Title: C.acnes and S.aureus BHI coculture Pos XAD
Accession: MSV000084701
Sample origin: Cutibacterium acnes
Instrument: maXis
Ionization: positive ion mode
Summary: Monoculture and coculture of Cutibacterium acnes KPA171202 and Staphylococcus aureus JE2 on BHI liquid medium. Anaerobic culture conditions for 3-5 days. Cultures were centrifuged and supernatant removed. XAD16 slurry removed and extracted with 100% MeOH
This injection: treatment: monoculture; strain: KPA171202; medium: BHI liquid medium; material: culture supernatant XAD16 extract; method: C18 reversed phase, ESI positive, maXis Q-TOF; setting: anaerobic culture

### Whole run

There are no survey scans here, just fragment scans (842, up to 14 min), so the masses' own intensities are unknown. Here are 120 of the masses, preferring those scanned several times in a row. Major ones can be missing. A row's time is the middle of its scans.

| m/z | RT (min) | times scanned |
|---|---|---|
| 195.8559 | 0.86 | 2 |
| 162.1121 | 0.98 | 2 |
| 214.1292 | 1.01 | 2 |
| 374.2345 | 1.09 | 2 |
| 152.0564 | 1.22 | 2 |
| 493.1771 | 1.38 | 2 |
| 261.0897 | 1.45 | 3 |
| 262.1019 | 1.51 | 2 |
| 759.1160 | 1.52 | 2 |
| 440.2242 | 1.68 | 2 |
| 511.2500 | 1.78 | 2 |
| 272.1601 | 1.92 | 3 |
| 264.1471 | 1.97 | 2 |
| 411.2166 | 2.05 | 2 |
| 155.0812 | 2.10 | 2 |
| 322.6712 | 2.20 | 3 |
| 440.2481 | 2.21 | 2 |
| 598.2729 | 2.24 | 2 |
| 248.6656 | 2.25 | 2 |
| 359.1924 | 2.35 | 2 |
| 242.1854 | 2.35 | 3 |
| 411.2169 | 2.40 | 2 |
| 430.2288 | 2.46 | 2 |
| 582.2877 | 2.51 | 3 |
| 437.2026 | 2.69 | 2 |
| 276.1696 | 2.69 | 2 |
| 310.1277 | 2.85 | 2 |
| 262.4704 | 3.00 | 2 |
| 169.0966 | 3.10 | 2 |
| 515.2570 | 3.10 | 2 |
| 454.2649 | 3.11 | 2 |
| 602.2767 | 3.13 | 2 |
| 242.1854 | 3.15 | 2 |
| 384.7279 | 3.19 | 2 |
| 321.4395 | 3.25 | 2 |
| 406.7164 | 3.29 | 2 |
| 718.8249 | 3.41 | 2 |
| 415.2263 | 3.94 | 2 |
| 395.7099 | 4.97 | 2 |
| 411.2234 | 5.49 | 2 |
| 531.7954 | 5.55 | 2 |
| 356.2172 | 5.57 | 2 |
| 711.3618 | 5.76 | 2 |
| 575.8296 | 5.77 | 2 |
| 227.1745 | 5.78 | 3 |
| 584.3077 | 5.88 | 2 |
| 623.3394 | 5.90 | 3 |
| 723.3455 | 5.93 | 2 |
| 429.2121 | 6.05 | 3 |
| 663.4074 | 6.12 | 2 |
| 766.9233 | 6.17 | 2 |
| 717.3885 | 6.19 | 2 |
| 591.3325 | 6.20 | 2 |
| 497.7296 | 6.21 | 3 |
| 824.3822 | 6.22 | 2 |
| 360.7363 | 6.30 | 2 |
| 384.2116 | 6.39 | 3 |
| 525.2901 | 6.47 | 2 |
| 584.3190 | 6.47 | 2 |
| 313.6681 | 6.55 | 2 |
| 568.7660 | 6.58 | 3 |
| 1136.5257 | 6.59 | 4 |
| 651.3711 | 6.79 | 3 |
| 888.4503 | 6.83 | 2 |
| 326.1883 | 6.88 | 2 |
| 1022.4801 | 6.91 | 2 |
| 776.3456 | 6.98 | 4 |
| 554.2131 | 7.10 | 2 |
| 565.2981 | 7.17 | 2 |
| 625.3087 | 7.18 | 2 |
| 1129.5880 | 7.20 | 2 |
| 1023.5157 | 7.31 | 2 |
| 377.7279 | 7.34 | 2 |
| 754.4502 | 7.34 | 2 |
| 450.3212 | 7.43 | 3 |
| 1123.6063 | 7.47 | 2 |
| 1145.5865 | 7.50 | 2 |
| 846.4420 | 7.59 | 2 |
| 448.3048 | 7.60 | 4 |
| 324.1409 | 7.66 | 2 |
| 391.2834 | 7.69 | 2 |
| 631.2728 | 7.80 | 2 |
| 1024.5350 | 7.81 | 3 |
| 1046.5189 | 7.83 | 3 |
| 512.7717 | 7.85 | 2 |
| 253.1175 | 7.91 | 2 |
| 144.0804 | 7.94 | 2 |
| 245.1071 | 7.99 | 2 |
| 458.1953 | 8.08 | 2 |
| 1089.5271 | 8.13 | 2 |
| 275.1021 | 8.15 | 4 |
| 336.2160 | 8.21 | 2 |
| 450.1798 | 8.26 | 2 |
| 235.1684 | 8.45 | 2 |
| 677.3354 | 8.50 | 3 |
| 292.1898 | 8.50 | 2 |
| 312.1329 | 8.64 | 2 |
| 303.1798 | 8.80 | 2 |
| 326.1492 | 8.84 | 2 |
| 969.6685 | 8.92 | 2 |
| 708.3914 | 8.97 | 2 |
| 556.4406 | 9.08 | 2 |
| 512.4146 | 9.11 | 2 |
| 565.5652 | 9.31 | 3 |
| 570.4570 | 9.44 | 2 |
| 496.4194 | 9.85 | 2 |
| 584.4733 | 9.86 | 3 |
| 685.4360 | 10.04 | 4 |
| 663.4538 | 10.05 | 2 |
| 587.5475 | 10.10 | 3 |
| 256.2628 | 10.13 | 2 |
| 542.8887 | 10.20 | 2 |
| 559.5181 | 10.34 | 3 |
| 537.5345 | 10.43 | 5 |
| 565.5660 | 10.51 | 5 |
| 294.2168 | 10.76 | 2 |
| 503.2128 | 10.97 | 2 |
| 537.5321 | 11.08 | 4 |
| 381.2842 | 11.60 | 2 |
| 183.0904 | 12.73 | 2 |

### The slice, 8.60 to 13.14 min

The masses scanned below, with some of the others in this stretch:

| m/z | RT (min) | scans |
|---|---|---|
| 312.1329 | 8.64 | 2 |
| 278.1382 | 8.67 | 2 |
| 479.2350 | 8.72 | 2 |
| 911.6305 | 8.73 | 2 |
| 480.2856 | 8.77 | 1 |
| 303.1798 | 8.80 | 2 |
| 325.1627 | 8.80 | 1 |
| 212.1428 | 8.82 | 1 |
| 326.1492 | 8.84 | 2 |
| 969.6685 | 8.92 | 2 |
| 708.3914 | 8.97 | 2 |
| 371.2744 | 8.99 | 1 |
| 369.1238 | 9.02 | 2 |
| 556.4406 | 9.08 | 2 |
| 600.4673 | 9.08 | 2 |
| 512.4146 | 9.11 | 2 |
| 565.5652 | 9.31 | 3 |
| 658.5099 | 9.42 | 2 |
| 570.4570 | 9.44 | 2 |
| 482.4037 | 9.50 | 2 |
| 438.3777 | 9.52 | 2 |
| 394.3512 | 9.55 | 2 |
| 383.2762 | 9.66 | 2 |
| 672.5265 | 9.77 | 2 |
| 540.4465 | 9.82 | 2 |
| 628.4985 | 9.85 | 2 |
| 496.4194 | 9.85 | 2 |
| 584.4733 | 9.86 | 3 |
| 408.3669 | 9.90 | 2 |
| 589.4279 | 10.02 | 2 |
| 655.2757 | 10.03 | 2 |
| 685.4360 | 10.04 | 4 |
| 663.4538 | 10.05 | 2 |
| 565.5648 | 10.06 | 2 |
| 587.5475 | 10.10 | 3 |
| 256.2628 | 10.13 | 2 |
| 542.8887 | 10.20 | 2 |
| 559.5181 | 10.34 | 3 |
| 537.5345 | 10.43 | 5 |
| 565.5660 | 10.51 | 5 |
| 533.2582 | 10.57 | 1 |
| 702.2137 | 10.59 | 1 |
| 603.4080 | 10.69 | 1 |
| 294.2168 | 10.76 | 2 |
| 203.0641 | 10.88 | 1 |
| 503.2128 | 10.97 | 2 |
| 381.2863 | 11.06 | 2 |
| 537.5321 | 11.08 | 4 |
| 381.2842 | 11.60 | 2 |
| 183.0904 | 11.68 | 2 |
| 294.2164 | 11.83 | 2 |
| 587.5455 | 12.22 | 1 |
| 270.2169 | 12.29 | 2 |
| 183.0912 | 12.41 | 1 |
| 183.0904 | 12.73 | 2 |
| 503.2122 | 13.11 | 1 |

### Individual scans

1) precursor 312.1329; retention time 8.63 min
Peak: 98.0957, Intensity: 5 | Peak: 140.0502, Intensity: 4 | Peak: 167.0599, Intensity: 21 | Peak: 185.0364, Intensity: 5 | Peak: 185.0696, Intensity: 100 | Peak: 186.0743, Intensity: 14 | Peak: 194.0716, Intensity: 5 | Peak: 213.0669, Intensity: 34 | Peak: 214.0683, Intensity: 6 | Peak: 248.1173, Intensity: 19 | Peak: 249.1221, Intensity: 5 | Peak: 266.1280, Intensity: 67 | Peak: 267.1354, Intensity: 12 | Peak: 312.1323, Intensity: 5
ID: Tentatively CC(C)C(NC(=O)c1cc2c(cn1)[nH]c1ccccc12)C(=O)O (C17H17N3O3, [M+H]+). (p = 0.56).
Ranked candidates for C17H17N3O3 [M+H]+:
  CC(C)C(NC(=O)c1cc2c(cn1)[nH]c1ccccc12)C(=O)O (0.56)
  CC(C)C(NC(=O)c1nccc2c1[nH]c1ccccc12)C(=O)O (in silico) (0.05)
  other (0.39)
Peak assignments:
  98.0957 = C6H12N+
  167.0599 = C11H7N2+
  185.0696 = C11H9N2O+
  194.0716 = C12H8N3+
  248.1173 = C16H14N3+ (loss of CH2O2 + H2O)
  266.1280 = C16H16N3O+ (loss of CH2O2)
  267.1354 = C16H17N3O+•
  312.1323 = C17H18N3O3+ (precursor)

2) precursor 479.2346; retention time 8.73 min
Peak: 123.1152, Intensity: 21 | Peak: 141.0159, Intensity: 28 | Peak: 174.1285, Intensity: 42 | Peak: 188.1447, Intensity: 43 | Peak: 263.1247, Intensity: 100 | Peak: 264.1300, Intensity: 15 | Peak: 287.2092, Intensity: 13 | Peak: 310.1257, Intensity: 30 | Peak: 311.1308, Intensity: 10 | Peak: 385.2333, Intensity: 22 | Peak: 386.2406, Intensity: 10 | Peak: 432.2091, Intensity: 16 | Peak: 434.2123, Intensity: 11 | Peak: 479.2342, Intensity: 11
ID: Ion formula probably C22H36N2NaO8+. A better scan would help confirm this. (p = 0.75).
Peak assignments:
  141.0159 = C4H6NaO4+
  385.2333 = C19H33N2O6+ (loss of C3H3NaO2)
  386.2406 = C19H34N2O6+•
  434.2123 = C21H33NNaO7+ (loss of CH3NO)
  479.2342 = C22H36N2NaO8+ (precursor)

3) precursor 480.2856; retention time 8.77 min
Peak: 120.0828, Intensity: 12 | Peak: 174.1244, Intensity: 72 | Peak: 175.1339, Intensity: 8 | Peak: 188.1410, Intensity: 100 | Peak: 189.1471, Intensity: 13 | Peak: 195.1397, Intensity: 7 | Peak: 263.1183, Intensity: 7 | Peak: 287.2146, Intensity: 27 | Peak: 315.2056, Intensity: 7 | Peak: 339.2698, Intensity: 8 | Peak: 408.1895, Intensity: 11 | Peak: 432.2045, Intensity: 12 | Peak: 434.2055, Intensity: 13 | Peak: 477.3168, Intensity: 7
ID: Ion formula probably C28H38N3O4+. A better scan would help confirm this. (p = 0.81).
Peak assignments:
  263.1183 = C17H15N2O+
  315.2056 = C19H27N2O2+
  408.1895 = C23H26N3O4+ (loss of C5H12)

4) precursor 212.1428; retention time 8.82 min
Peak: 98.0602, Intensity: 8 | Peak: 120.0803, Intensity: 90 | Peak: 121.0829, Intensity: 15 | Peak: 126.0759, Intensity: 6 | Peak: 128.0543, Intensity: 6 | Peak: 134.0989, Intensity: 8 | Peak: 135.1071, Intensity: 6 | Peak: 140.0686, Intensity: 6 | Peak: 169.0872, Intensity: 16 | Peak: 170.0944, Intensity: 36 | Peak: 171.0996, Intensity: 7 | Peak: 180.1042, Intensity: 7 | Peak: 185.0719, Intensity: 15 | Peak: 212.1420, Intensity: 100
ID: Tentatively N-phenyl-4-propan-2-ylaniline, CC(C)c1ccc(Nc2ccccc2)cc1 (C15H17N, [M+H]+). A better scan would help confirm this. (p = 0.51).
Ranked candidates for C15H17N [M+H]+:
  N-phenyl-4-propan-2-ylaniline, CC(C)c1ccc(Nc2ccccc2)cc1 (0.51)
  other (0.49)
Peak assignments:
  120.0803 = C8H10N+ (loss of C7H8)
  169.0872 = C12H11N+•
  212.1420 = C15H18N+ (precursor)

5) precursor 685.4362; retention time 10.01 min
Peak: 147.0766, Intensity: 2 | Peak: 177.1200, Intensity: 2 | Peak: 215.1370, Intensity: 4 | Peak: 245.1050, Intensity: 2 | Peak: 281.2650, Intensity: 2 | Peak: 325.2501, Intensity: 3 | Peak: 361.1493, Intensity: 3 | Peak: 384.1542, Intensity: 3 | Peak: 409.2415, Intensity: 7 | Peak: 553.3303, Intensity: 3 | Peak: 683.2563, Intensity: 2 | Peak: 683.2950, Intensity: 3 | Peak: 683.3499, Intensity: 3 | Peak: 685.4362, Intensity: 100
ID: Composition C42H63NaO4P+; not identified further. Another ion of the same compound would help confirm this.

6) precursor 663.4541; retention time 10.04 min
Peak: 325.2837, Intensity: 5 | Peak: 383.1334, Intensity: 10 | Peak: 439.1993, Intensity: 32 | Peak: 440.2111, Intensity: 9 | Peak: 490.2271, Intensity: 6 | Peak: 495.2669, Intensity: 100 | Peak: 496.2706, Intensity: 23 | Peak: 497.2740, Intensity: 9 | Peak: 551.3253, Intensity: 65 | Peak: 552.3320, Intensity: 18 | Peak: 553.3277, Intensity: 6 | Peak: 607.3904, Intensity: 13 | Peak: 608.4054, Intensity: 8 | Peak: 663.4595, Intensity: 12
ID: C42H63O4P, [M+H]+: Tris(2,4-di-tert-butylphenyl)phosphate or an isomer (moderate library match). CC(C)(C)c1ccc(OP(=O)(Oc2ccc(C(C)(C)C)cc2C(C)(C)C)Oc2ccc(C(C)(C)C)cc2C(C)(C)C)c(C(C)(C)C)c1.
Peak assignments:
  439.1993 = C26H32O4P+
  495.2669 = C30H40O4P+
  551.3253 = C34H48O4P+
  552.3320 = C34H49O4P+•
  607.3904 = C38H56O4P+ (loss of C4H8)
  663.4595 = C42H64O4P+ (precursor)

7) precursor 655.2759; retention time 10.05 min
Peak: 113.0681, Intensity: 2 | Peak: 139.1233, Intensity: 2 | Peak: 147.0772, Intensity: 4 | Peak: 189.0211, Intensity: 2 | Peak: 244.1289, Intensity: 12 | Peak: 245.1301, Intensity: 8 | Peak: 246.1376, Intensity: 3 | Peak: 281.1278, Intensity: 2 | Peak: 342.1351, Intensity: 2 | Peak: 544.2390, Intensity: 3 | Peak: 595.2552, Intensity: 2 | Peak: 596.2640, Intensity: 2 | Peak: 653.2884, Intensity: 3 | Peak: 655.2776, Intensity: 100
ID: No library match. Formula: undetermined. Losses from the precursor: C2H4O2 to 595.2552. Fragments with one fitting formula: 139.1233 C8H15N2+.

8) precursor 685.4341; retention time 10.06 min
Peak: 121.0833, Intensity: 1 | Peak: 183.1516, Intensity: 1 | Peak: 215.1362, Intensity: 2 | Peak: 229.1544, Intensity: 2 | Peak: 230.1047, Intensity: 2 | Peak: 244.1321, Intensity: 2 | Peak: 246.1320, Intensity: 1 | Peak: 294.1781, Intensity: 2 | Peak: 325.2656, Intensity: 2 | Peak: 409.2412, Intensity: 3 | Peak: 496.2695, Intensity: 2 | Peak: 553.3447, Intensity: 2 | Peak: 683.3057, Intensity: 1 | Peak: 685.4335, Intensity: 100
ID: Comes out with scan 6, and the two masses fit one molecule, C42H63O4P, as [M+H]+ there and [M+Na]+ here. That would make the ion C42H63NaO4P+.

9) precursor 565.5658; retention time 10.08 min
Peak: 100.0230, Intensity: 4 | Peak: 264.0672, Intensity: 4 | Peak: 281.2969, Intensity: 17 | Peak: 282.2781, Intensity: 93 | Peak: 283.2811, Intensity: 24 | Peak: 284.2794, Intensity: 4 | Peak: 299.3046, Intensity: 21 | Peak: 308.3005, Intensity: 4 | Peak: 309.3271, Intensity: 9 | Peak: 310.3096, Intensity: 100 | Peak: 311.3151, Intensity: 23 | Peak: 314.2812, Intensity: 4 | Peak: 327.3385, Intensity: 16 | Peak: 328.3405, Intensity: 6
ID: Likely N-[2-(hexadecanoylamino)ethyl]octadecanamide, CCCCCCCCCCCCCCCCCC(=O)NCCNC(=O)CCCCCCCCCCCCCCC or a close isomer (C36H72N2O2, [M+H]+). (p = 0.73). Class: Fatty Acyls. A better scan would help confirm this.
Peak assignments:
  282.2781 = C18H36NO+
  299.3046 = C18H39N2O+
  309.3271 = C20H41N2+
  310.3096 = C20H40NO+

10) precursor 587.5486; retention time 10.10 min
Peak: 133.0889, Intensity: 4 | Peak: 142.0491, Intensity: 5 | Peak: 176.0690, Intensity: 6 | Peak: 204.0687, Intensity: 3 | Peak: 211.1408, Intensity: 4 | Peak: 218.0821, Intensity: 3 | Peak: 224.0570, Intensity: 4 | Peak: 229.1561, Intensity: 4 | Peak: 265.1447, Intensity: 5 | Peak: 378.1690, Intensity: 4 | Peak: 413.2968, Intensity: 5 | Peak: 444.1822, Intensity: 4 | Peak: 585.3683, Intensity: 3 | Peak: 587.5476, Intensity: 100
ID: Comes out with scan 9, and the two masses fit one molecule, C36H72N2O2, as [M+H]+ there and [M+Na]+ here. That would make the ion C36H72N2NaO2+.

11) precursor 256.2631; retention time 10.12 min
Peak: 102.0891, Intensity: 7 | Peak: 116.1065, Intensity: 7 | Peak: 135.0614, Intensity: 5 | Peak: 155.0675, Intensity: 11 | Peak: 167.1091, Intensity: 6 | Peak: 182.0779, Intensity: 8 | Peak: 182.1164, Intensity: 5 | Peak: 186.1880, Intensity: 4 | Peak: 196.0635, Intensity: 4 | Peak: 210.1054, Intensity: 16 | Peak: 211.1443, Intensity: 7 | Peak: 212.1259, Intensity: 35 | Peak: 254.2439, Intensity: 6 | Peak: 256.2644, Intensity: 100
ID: Ion formula probably C16H34NO+. A better scan would help confirm this.

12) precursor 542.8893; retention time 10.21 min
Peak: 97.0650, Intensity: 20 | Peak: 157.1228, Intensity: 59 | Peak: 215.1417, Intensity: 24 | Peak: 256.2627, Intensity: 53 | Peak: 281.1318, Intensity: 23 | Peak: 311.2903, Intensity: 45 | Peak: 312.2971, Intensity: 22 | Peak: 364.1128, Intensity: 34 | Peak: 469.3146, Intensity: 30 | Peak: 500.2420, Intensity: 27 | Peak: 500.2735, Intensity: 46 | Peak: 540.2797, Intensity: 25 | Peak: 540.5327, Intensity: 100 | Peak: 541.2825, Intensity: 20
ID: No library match. Formula: undetermined. Fragments with one fitting formula: 157.1228 C9H17O2+, 97.0650 C6H9O+.

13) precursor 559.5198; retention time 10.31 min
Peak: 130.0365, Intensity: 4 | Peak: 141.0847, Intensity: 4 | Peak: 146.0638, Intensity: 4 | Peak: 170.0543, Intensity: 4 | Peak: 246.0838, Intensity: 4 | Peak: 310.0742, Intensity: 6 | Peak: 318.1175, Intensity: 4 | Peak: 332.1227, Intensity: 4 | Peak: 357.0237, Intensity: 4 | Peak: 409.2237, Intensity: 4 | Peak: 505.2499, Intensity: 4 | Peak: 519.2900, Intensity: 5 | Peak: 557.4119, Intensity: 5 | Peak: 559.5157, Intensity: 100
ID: Ion formula probably C34H68N2NaO2+. Another ion of the same compound would help confirm this.

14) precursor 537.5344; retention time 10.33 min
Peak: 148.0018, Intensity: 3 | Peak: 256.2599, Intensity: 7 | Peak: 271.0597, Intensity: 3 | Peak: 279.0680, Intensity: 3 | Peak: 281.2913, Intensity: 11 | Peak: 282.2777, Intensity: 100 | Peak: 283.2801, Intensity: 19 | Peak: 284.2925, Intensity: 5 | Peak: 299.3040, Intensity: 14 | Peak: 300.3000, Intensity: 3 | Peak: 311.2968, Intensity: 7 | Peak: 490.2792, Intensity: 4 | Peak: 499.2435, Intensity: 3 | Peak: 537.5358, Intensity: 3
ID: C34H69N2O2+; most likely C34H68N2O2 as [M+H]+. No structure assigned. (p = 0.85). Class: Fatty Acyls.
Ranked candidates for C34H68N2O2 [M+H]+:
  N-[2-(hexadecanoylamino)ethyl]hexadecanamide, CCCCCCCCCCCCCCCC(=O)NCCNC(=O)CCCCCCCCCCCCCCC (0.51)
  other (0.49)
Peak assignments:
  282.2777 = C18H36NO+
  284.2925 = C18H38NO+
  299.3040 = C18H39N2O+
  537.5358 = C34H69N2O2+ (precursor)

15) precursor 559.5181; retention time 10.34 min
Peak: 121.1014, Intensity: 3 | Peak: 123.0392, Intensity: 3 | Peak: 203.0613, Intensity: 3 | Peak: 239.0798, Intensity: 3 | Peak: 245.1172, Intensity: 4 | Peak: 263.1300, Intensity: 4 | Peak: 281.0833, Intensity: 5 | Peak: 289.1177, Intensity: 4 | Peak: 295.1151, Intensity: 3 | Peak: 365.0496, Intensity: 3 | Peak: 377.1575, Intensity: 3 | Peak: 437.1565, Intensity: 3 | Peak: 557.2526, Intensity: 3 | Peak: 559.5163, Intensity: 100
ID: Ion formula probably C34H68N2NaO2+. Another ion of the same compound would help confirm this.

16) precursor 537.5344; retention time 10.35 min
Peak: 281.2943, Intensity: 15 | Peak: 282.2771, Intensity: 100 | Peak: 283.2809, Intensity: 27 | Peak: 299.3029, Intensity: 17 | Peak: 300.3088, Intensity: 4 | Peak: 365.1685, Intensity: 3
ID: [M+H]+ of C34H68N2O2; a weak lead is N-[2-(hexadecanoylamino)ethyl]hexadecanamide, CCCCCCCCCCCCCCCC(=O)NCCNC(=O)CCCCCCCCCCCCCCC or something close to it. A better scan would help confirm this. (p = 0.70).
Peak assignments:
  281.2943 = C18H37N2+
  282.2771 = C18H36NO+

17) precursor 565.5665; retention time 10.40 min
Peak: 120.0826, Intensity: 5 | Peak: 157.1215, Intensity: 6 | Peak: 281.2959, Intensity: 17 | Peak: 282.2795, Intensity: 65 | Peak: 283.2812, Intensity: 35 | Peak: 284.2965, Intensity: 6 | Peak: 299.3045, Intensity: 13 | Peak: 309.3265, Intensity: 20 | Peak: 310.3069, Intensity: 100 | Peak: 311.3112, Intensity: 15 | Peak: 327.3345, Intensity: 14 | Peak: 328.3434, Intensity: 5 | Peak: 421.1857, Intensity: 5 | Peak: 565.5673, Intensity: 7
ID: Ion formula probably C36H73N2O2+. Some main peaks are unassigned, so the spectrum may be mixed.

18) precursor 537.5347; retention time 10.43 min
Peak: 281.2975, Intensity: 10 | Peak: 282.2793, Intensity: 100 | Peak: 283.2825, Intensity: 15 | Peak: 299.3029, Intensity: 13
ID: [M+H]+ of C34H68N2O2; a weak lead is N-[2-(hexadecanoylamino)ethyl]hexadecanamide, CCCCCCCCCCCCCCCC(=O)NCCNC(=O)CCCCCCCCCCCCCCC or something close to it. A better scan would help confirm this. (p = 0.53).
Peak assignments:
  282.2793 = C18H36NO+

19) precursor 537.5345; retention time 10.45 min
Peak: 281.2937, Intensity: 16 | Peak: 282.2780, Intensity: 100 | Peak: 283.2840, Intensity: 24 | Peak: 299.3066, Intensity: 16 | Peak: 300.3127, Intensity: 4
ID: [M+H]+ of C34H68N2O2; a weak lead is N-[2-(hexadecanoylamino)ethyl]hexadecanamide, CCCCCCCCCCCCCCCC(=O)NCCNC(=O)CCCCCCCCCCCCCCC or something close to it. (p = 0.68).
Peak assignments:
  281.2937 = C18H37N2+
  282.2780 = C18H36NO+
  299.3066 = C18H39N2O+

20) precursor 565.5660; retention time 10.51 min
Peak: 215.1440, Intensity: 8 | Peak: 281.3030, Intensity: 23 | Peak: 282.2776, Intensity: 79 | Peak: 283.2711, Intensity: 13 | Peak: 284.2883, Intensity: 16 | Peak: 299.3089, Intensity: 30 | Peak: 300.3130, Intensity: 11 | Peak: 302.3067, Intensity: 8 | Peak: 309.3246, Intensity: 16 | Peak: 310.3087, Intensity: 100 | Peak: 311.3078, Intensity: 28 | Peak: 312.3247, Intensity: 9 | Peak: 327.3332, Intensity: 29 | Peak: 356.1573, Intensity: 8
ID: Ion formula probably C36H73N2O2+. (p = 0.59).
Ranked candidates for C36H72N2O2 [M+H]+:
  N-[2-(hexadecanoylamino)ethyl]octadecanamide, CCCCCCCCCCCCCCCCCC(=O)NCCNC(=O)CCCCCCCCCCCCCCC (0.21)
  N-[4-(hexadecanoylamino)butyl]hexadecanamide, CCCCCCCCCCCCCCCC(=O)NCCCCNC(=O)CCCCCCCCCCCCCCC (0.09)
  other (0.70)
Peak assignments:
  282.2776 = C18H36NO+
  309.3246 = C20H41N2+
  310.3087 = C20H40NO+
  312.3247 = C20H42NO+

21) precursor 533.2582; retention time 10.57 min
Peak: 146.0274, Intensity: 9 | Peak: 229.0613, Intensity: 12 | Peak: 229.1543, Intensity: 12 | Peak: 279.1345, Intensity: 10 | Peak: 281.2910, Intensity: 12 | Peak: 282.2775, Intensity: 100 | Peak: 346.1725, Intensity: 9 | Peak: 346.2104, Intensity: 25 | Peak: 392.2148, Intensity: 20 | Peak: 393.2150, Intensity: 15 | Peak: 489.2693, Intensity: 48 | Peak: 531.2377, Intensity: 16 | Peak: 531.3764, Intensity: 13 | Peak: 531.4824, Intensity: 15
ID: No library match. Formula: undetermined. Losses from the precursor: CO2 to 489.2693.

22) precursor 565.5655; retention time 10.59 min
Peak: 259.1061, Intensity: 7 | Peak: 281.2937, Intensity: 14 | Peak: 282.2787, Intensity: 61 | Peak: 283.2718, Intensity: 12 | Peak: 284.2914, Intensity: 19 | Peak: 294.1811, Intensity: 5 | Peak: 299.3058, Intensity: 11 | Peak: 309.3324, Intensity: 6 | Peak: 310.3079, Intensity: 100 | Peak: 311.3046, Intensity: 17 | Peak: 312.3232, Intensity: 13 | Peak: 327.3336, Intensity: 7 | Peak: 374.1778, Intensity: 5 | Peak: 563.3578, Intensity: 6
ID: Ion formula probably C36H73N2O2+. (p = 0.83).
Ranked candidates for C36H72N2O2 [M+H]+:
  N-[2-(hexadecanoylamino)ethyl]octadecanamide, CCCCCCCCCCCCCCCCCC(=O)NCCNC(=O)CCCCCCCCCCCCCCC (0.31)
  N-[4-(hexadecanoylamino)butyl]hexadecanamide, CCCCCCCCCCCCCCCC(=O)NCCCCNC(=O)CCCCCCCCCCCCCCC (0.10)
  other (0.59)
Peak assignments:
  281.2937 = C18H37N2+
  282.2787 = C18H36NO+
  299.3058 = C18H39N2O+
  310.3079 = C20H40NO+
  311.3046 = C19H39N2O+
  312.3232 = C20H42NO+

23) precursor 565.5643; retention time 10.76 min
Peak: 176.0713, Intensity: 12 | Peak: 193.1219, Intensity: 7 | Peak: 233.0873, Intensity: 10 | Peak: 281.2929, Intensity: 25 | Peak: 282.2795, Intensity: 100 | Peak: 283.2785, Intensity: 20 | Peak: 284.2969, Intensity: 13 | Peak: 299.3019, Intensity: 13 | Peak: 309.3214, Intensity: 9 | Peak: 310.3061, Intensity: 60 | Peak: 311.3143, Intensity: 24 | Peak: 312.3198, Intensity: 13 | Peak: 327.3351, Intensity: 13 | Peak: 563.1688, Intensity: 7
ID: Composition C36H73N2O2+; not identified further. A better scan would help confirm this.

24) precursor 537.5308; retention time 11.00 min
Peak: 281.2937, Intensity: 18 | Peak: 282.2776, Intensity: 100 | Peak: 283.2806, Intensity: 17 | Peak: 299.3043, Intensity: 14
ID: Ion formula probably C34H69N2O2+. A better scan would help confirm this. (p = 0.69).
Ranked candidates for C34H68N2O2 [M+H]+:
  N-[2-(hexadecanoylamino)ethyl]hexadecanamide, CCCCCCCCCCCCCCCC(=O)NCCNC(=O)CCCCCCCCCCCCCCC (0.44)
  other (0.56)
Peak assignments:
  281.2937 = C18H37N2+
  282.2776 = C18H36NO+
  299.3043 = C18H39N2O+

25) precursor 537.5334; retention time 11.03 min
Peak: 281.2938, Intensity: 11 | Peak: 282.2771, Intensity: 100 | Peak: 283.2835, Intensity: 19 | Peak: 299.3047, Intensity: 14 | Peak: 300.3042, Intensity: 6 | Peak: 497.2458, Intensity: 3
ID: [M+H]+ of C34H68N2O2; a weak lead is N-[2-(hexadecanoylamino)ethyl]hexadecanamide, CCCCCCCCCCCCCCCC(=O)NCCNC(=O)CCCCCCCCCCCCCCC or something close to it. A better scan would help confirm this. (p = 0.67).
Peak assignments:
  281.2938 = C18H37N2+
  282.2771 = C18H36NO+
  299.3047 = C18H39N2O+

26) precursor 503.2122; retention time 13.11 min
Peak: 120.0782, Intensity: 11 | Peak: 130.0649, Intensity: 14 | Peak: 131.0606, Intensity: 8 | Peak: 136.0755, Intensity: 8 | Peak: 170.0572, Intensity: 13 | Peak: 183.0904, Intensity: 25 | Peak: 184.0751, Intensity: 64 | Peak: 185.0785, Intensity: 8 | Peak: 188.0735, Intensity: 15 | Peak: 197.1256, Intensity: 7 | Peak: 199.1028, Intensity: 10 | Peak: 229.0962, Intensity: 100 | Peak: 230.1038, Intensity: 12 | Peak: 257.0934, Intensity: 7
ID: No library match. Formula: undetermined. Fragments with one fitting formula: 130.0649 C9H8N+.

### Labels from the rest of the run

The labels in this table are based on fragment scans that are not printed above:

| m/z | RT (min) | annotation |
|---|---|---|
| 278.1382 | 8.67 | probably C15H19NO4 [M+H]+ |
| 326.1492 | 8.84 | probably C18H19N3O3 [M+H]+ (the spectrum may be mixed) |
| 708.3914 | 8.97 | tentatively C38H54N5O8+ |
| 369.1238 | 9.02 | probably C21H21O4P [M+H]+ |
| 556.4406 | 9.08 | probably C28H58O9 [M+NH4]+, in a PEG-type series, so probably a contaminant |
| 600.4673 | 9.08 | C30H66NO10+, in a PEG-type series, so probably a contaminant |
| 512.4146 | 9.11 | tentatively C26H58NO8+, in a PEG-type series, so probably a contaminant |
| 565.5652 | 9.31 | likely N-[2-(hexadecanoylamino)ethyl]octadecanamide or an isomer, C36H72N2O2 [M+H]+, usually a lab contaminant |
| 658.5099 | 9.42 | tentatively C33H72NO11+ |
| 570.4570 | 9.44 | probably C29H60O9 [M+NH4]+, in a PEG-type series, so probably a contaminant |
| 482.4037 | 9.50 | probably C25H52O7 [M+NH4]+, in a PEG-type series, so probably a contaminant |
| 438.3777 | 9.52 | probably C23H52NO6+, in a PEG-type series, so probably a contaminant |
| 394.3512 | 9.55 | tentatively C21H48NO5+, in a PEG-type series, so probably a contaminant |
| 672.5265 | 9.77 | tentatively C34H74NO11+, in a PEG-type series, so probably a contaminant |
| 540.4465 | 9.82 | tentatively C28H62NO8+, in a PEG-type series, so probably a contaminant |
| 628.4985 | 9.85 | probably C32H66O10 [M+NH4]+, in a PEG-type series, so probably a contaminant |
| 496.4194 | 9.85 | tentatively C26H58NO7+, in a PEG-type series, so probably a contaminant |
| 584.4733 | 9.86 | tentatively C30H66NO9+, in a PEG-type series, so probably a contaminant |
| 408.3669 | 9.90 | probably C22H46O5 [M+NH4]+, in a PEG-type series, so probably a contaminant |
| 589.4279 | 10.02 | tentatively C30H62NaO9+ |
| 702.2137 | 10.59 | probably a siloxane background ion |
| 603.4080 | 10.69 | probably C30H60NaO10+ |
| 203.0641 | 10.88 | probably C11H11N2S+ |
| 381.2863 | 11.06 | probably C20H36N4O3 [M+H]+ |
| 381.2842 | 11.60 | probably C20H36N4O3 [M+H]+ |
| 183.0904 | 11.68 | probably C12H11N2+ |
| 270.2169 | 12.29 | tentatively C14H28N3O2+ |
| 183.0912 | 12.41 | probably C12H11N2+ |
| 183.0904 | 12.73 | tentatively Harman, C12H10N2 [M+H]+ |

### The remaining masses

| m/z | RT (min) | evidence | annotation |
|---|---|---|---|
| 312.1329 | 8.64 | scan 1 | tentatively CC(C)C(NC(=O)c1cc2c(cn1)[nH]c1ccccc12)C(=O)O, C17H17N3O3 [M+H]+ |
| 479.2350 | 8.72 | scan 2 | tentatively C22H36N2NaO8+ |
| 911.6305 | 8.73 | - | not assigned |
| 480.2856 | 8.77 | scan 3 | tentatively C28H38N3O4+ |
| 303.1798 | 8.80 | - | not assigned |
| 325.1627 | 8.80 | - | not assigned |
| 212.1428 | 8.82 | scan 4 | tentatively N-phenyl-4-propan-2-ylaniline, C15H17N [M+H]+, usually a lab contaminant |
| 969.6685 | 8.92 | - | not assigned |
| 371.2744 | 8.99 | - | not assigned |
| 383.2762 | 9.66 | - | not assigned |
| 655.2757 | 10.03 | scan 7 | not assigned |
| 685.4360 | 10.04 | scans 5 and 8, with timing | probably [M+Na]+ of the molecule that gives 663.4538 (tentatively Tris(2,4-di-tert-butylphenyl)phosphate or an isomer), usually a lab contaminant |
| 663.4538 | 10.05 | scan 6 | tentatively Tris(2,4-di-tert-butylphenyl)phosphate or an isomer, C42H63O4P [M+H]+, usually a lab contaminant |
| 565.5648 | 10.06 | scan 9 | likely N-[2-(hexadecanoylamino)ethyl]octadecanamide or an isomer, C36H72N2O2 [M+H]+, usually a lab contaminant |
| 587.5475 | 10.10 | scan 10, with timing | probably [M+Na]+ of the molecule that gives 565.5648 (likely N-[2-(hexadecanoylamino)ethyl]octadecanamide or an isomer), usually a lab contaminant |
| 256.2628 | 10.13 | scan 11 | tentatively C16H34NO+ |
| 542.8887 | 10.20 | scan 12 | not assigned |
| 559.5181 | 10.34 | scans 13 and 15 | tentatively C34H68N2NaO2+ |
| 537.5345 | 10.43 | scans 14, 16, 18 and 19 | tentatively N-[2-(hexadecanoylamino)ethyl]hexadecanamide or an isomer, C34H68N2O2 [M+H]+, usually a lab contaminant |
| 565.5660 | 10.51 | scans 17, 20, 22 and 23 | tentatively C36H73N2O2+ (the spectrum may be mixed) |
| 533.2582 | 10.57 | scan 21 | not assigned |
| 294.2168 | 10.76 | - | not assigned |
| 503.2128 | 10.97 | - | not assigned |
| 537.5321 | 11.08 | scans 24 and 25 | tentatively N-[2-(hexadecanoylamino)ethyl]hexadecanamide or an isomer, C34H68N2O2 [M+H]+, usually a lab contaminant |
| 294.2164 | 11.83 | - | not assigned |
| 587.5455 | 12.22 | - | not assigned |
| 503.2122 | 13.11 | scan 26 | not assigned |

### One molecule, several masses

- At 10.05 min, 2 masses probably come from one molecule, tentatively Tris(2,4-di-tert-butylphenyl)phosphate or an isomer (C42H63O4P), usually a lab contaminant: 663.4538 [M+H]+ and 685.4360 [M+Na]+.
- At 10.06 min, 2 masses probably come from one molecule, likely N-[2-(hexadecanoylamino)ethyl]octadecanamide or an isomer (C36H72N2O2), usually a lab contaminant: 565.5648 [M+H]+ and 587.5475 [M+Na]+.